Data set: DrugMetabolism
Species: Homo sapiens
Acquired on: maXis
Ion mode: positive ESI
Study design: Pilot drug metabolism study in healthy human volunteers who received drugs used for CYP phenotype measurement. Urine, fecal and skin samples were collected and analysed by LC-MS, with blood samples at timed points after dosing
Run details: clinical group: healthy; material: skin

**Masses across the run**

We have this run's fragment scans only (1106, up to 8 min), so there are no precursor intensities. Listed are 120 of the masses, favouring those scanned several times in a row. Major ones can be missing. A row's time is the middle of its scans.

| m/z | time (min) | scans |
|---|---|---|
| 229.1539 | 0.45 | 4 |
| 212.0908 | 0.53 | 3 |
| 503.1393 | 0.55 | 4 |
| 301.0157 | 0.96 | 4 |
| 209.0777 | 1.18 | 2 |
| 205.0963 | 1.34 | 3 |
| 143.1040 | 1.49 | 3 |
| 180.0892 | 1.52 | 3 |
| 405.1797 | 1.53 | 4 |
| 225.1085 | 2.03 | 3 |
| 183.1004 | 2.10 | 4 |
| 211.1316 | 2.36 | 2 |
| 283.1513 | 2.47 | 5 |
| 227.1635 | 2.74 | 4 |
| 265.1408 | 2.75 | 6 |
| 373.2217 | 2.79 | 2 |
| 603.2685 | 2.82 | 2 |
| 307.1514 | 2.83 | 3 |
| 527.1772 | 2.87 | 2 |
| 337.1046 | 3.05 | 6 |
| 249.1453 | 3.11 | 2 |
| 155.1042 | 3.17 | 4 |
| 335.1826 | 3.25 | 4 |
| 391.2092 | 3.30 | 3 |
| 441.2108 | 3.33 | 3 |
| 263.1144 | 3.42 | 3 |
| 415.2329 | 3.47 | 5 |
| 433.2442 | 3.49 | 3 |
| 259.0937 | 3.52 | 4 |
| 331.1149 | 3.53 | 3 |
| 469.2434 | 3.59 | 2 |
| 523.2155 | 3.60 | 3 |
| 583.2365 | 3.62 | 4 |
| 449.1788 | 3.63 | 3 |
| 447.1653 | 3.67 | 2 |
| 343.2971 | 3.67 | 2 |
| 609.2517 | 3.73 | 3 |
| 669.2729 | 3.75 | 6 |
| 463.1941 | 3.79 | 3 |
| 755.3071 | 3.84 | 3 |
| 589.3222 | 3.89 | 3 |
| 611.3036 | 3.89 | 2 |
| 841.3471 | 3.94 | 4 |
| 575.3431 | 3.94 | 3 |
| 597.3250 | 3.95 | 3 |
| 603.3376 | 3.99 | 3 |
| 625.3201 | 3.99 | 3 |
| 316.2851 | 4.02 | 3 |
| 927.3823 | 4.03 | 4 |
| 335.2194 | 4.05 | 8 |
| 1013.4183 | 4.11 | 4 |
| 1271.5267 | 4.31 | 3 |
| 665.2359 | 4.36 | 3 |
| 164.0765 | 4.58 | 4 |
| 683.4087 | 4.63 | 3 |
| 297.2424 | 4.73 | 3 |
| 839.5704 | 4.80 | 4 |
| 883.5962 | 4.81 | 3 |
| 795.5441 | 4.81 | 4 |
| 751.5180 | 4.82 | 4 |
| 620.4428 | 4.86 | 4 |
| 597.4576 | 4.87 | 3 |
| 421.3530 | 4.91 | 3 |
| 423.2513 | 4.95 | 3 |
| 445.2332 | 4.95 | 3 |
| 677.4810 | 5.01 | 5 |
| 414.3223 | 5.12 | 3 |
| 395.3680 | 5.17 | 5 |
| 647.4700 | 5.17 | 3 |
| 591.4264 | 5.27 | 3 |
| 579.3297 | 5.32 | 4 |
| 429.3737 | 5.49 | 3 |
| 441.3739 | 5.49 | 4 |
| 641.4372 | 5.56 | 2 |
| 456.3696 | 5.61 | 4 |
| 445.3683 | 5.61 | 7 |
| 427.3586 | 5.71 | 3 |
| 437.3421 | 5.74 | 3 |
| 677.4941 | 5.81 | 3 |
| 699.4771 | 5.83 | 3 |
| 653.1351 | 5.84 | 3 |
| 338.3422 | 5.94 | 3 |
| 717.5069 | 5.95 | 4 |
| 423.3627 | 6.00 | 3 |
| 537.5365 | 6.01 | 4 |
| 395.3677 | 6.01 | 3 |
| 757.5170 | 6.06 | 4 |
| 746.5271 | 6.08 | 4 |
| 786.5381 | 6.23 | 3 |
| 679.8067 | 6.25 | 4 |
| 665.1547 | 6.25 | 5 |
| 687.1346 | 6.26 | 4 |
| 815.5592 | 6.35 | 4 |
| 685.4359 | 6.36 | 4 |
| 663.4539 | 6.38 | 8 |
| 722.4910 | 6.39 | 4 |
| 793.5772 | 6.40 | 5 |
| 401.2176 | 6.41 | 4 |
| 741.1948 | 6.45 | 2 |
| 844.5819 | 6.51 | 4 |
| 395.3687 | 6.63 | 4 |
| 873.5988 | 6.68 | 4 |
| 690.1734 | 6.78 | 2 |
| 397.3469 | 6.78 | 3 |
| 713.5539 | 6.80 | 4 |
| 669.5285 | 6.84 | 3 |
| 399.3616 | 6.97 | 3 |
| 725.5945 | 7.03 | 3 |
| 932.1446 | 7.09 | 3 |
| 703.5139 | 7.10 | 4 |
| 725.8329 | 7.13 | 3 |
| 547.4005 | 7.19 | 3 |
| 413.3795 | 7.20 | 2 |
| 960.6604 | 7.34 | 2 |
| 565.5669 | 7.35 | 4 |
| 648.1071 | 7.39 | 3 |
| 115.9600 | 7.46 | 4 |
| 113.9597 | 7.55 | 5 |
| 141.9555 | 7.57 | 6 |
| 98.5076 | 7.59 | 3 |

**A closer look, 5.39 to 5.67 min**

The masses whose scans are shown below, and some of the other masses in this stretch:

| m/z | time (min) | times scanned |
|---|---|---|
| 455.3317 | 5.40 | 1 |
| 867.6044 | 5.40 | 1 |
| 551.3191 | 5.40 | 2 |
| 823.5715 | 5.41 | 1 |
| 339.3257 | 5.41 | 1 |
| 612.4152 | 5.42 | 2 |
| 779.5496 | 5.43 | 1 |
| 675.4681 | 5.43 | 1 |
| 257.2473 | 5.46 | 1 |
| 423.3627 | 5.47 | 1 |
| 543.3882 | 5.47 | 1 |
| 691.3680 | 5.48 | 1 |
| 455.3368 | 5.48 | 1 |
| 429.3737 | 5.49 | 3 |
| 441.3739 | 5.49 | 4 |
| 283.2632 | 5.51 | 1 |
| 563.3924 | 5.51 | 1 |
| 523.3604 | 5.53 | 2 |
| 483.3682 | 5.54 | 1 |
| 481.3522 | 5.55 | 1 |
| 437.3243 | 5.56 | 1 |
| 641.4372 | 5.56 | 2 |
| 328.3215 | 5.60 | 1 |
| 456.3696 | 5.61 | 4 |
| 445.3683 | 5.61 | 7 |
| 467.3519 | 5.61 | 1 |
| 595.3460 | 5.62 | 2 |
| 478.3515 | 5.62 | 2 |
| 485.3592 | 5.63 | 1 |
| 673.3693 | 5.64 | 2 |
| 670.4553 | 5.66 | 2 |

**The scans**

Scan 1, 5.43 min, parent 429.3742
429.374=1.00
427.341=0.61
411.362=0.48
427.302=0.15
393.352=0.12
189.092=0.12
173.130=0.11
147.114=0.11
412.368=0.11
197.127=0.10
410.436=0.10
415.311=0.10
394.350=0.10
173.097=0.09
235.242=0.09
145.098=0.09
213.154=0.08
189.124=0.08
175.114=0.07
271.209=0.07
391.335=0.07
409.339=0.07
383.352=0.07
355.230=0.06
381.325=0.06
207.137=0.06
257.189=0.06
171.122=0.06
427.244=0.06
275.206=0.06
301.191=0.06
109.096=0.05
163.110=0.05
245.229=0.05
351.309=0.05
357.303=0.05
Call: Ion formula C29H49O2+; adduct and structure open. This scan alone may not settle the call.

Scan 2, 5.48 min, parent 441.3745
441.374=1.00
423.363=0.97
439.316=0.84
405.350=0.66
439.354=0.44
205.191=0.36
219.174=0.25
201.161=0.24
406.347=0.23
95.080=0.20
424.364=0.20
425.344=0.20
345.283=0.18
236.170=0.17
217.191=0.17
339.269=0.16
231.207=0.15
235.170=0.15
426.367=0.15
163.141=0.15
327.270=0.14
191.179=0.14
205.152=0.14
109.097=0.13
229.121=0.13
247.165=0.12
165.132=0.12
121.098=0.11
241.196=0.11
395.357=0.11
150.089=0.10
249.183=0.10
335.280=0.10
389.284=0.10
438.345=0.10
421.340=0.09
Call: Best ion formula, uncertain: C30H49O2+.

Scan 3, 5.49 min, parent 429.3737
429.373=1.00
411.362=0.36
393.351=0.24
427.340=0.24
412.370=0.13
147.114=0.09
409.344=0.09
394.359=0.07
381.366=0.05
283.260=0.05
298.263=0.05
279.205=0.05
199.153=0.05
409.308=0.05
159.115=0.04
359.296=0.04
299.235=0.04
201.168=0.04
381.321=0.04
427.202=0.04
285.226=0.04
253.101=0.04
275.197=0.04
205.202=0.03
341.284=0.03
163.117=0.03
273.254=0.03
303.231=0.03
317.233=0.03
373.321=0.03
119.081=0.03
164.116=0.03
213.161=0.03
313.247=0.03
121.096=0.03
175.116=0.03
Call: Ion formula C29H49O2+; adduct and structure open.
Assigned peaks: m/z 159.115 C12H15+ | m/z 213.161 C16H21+ | m/z 273.254 C20H33+ | m/z 275.197 C18H27O2+ | m/z 283.260 C18H35O2+ | m/z 299.235 C21H31O+ | m/z 303.231 C20H31O2+ | m/z 341.284 C24H37O+ (loss of C5H12O) | m/z 359.296 C24H39O2+ (loss of C5H10) | m/z 393.351 C29H45+ (loss of 2 H2O) | m/z 411.362 C29H47O+ (loss of H2O) | m/z 429.373 C29H49O2+ (precursor)

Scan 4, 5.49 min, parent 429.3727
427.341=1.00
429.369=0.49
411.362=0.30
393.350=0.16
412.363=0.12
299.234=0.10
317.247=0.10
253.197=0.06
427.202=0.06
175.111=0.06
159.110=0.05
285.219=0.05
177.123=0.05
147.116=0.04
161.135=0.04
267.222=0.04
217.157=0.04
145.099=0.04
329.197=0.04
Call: Best ion formula, uncertain: C29H49O2+.

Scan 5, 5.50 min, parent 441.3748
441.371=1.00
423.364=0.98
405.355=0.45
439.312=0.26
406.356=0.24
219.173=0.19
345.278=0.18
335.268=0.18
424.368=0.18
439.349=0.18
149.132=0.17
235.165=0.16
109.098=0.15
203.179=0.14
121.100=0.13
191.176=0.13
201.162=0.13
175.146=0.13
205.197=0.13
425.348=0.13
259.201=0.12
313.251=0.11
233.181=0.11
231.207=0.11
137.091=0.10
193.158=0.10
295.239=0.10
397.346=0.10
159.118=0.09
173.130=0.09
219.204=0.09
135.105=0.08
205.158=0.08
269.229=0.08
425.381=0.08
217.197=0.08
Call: Best ion formula, uncertain: C30H49O2+.
Assigned peaks: m/z 121.100 C9H13+ | m/z 149.132 C11H17+ | m/z 175.146 C13H19+ | m/z 193.158 C13H21O+ | m/z 201.162 C15H21+ | m/z 203.179 C15H23+ | m/z 205.158 C14H21O+ | m/z 219.173 C15H23O+ | m/z 295.239 C22H31+ | m/z 313.251 C22H33O+ | m/z 345.278 C23H37O2+ (loss of C7H12) | m/z 397.346 C28H45O+ (loss of C2H4O) | m/z 423.364 C30H47O+ (loss of H2O) | m/z 441.371 C30H49O2+ (precursor)

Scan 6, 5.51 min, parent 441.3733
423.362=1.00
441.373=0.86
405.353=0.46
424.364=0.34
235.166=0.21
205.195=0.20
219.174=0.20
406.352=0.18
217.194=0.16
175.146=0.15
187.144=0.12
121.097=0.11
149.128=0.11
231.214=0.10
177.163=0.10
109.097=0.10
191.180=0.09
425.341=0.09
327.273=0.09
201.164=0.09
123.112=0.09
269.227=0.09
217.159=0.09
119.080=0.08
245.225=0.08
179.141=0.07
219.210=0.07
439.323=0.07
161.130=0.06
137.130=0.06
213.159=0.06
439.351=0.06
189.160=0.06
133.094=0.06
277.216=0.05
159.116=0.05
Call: Ion formula C30H49O2+; adduct and structure open.
Assigned peaks: m/z 159.116 C12H15+ | m/z 161.130 C12H17+ | m/z 175.146 C13H19+ | m/z 177.163 C13H21+ | m/z 179.141 C12H19O+ | m/z 191.180 C14H23+ | m/z 201.164 C15H21+ | m/z 205.195 C15H25+ | m/z 217.159 C15H21O+ | m/z 217.194 C16H25+ | m/z 219.174 C15H23O+ | m/z 219.210 C16H27+ | m/z 235.166 C15H23O2+ | m/z 245.225 C18H29+ | m/z 269.227 C20H29+ | m/z 277.216 C18H29O2+ | m/z 405.353 C30H45+ (loss of 2 H2O) | m/z 423.362 C30H47O+ (loss of H2O) | m/z 425.341 C29H45O2+ (loss of CH4) | m/z 441.373 C30H49O2+ (precursor)

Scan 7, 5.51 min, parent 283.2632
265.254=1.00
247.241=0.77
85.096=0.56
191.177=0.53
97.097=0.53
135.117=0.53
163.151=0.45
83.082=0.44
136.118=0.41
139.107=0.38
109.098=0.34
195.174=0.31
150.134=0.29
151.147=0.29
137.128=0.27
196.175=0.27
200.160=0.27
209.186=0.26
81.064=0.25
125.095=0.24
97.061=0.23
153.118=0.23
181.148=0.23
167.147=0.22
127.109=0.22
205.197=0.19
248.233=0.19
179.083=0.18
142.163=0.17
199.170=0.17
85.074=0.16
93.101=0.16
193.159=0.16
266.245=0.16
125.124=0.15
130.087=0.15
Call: Ion formula C18H35O2+; adduct and structure open. Much of the strong signal is not assigned to this ion.

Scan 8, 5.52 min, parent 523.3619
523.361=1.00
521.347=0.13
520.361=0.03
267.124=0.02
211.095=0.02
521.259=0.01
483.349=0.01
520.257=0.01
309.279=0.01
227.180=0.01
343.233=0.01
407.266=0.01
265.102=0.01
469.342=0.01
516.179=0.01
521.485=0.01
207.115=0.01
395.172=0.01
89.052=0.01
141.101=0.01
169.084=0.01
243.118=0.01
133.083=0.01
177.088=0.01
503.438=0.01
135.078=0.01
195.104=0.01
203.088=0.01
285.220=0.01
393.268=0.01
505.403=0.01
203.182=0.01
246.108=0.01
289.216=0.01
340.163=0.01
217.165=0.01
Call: Best ion formula, uncertain: C28H52NaO7+. This scan alone may not settle the call.

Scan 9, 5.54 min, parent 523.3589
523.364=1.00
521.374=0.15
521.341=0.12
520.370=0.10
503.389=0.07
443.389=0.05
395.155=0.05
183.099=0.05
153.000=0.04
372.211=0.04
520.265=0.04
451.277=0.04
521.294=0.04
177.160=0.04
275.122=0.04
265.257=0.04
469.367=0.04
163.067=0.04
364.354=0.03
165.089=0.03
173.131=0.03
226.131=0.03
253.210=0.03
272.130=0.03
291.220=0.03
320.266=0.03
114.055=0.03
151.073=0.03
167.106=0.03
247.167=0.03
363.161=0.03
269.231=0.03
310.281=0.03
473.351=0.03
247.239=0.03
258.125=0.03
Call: Best ion formula, uncertain: C28H52NaO7+. This scan alone may not settle the call.

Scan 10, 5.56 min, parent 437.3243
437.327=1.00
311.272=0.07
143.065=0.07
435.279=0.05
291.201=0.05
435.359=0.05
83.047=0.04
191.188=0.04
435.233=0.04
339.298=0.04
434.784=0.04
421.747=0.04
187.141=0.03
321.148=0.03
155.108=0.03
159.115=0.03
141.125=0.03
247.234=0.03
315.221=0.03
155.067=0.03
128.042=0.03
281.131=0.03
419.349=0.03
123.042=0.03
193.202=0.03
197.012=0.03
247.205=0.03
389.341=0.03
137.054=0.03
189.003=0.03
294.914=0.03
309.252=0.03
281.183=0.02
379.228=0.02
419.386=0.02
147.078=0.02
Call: Best ion formula, uncertain: C24H46NaO5+. Another ion of the same compound would help confirm this.

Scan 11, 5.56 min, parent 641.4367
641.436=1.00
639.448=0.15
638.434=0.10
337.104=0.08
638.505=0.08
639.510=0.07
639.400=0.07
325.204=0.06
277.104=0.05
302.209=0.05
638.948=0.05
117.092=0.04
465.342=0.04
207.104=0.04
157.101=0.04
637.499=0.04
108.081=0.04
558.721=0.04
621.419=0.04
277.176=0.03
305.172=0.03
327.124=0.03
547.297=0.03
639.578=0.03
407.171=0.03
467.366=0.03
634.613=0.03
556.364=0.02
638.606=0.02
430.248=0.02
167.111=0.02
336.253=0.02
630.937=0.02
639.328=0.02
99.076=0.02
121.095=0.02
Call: Low-mass fragments fit 157.101 C12H13+, 121.095 C4H13N2O2+, 117.092 C6H13O2+, 108.081 C7H10N+. Formula: undetermined. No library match.

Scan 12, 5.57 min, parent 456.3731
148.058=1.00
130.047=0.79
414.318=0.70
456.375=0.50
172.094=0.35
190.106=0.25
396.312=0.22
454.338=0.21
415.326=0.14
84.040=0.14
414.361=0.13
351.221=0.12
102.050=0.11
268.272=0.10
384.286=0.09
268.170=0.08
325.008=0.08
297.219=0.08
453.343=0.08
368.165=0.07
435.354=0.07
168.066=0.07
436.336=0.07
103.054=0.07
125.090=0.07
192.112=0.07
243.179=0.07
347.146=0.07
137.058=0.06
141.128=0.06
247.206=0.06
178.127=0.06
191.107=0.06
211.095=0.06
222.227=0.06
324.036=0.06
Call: Losses from the precursor: C2H2O to 414.361. Low-mass fragments fit 103.054 C8H7+. Formula: undetermined. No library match.

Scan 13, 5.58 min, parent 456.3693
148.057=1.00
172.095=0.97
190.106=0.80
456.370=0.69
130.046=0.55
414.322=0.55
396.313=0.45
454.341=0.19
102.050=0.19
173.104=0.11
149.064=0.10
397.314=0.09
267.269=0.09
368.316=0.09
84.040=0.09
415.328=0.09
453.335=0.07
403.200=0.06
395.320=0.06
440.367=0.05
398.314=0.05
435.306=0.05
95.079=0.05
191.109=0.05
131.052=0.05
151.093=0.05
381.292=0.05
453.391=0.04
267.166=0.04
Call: Ion C26H50NO5+, likely [M+H]+ of C26H49NO5; structure open.
Assigned peaks: m/z 172.095 C8H14NO3+ | m/z 190.106 C8H16NO4+ | m/z 267.269 C18H35O+ | m/z 368.316 C22H42NO3+ (loss of C4H8O2) | m/z 396.313 C23H42NO4+ (loss of C3H8O) | m/z 414.322 C23H44NO5+ (loss of C3H6) | m/z 456.370 C26H50NO5+ (precursor)
Ranked candidates for C26H49NO5 [M+H]+: CCCCCCCCCCCCCCCCCC(=O)NC(CCC(=O)O)C(=O)OC(C)C (in silico) (0.12) | CCCCCCCCCCCCCCCCCC(=O)NC(CCC(=O)OC(C)C)C(=O)O (in silico) (0.06) | none of these (0.82)

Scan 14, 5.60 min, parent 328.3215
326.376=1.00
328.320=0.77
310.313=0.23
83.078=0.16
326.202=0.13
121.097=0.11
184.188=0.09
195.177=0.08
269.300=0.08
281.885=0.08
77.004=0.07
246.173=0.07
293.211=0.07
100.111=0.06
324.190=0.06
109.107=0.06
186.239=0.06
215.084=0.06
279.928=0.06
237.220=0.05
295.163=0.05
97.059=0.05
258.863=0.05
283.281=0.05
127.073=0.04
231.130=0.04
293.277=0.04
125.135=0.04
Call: Best ion formula, uncertain: C20H42NO2+.

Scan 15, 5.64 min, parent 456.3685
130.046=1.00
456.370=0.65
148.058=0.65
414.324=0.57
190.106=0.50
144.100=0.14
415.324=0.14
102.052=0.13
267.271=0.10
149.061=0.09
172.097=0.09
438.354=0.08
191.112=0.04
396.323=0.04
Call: Ion C26H50NO5+, likely [M+H]+ of C26H49NO5; structure open.

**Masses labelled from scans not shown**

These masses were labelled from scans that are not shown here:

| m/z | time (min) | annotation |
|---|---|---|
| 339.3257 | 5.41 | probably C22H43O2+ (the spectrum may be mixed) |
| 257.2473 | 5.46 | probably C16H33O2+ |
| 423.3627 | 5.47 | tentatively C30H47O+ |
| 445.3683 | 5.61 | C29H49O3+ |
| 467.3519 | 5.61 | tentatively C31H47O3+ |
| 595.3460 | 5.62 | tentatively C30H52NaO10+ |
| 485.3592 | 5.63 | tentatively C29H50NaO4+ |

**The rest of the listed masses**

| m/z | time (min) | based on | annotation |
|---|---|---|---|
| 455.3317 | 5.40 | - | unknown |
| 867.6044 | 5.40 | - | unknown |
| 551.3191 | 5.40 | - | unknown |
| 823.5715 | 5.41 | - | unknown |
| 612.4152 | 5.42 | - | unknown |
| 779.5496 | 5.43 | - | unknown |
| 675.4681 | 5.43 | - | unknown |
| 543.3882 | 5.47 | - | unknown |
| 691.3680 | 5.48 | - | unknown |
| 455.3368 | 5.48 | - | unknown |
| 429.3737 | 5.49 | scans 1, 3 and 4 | probably C29H49O2+ |
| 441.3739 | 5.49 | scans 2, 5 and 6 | tentatively C30H49O2+ |
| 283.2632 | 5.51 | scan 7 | probably C18H35O2+ (the spectrum may be mixed) |
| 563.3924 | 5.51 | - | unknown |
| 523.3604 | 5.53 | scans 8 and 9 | tentatively C28H52NaO7+ |
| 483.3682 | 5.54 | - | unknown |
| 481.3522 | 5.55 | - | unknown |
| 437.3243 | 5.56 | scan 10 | tentatively C24H46NaO5+ |
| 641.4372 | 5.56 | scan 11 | unknown |
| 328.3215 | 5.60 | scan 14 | tentatively C20H42NO2+ |
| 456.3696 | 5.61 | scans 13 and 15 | probably C26H49NO5 [M+H]+ |
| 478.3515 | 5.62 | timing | probably [M+Na]+ of the molecule that gives 456.3696 (C26H49NO5) |
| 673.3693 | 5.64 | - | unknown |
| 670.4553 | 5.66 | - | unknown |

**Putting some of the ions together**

- At 5.61 min, 2 masses probably come from one molecule, C26H49NO5: 456.3696 [M+H]+ and 478.3515 [M+Na]+.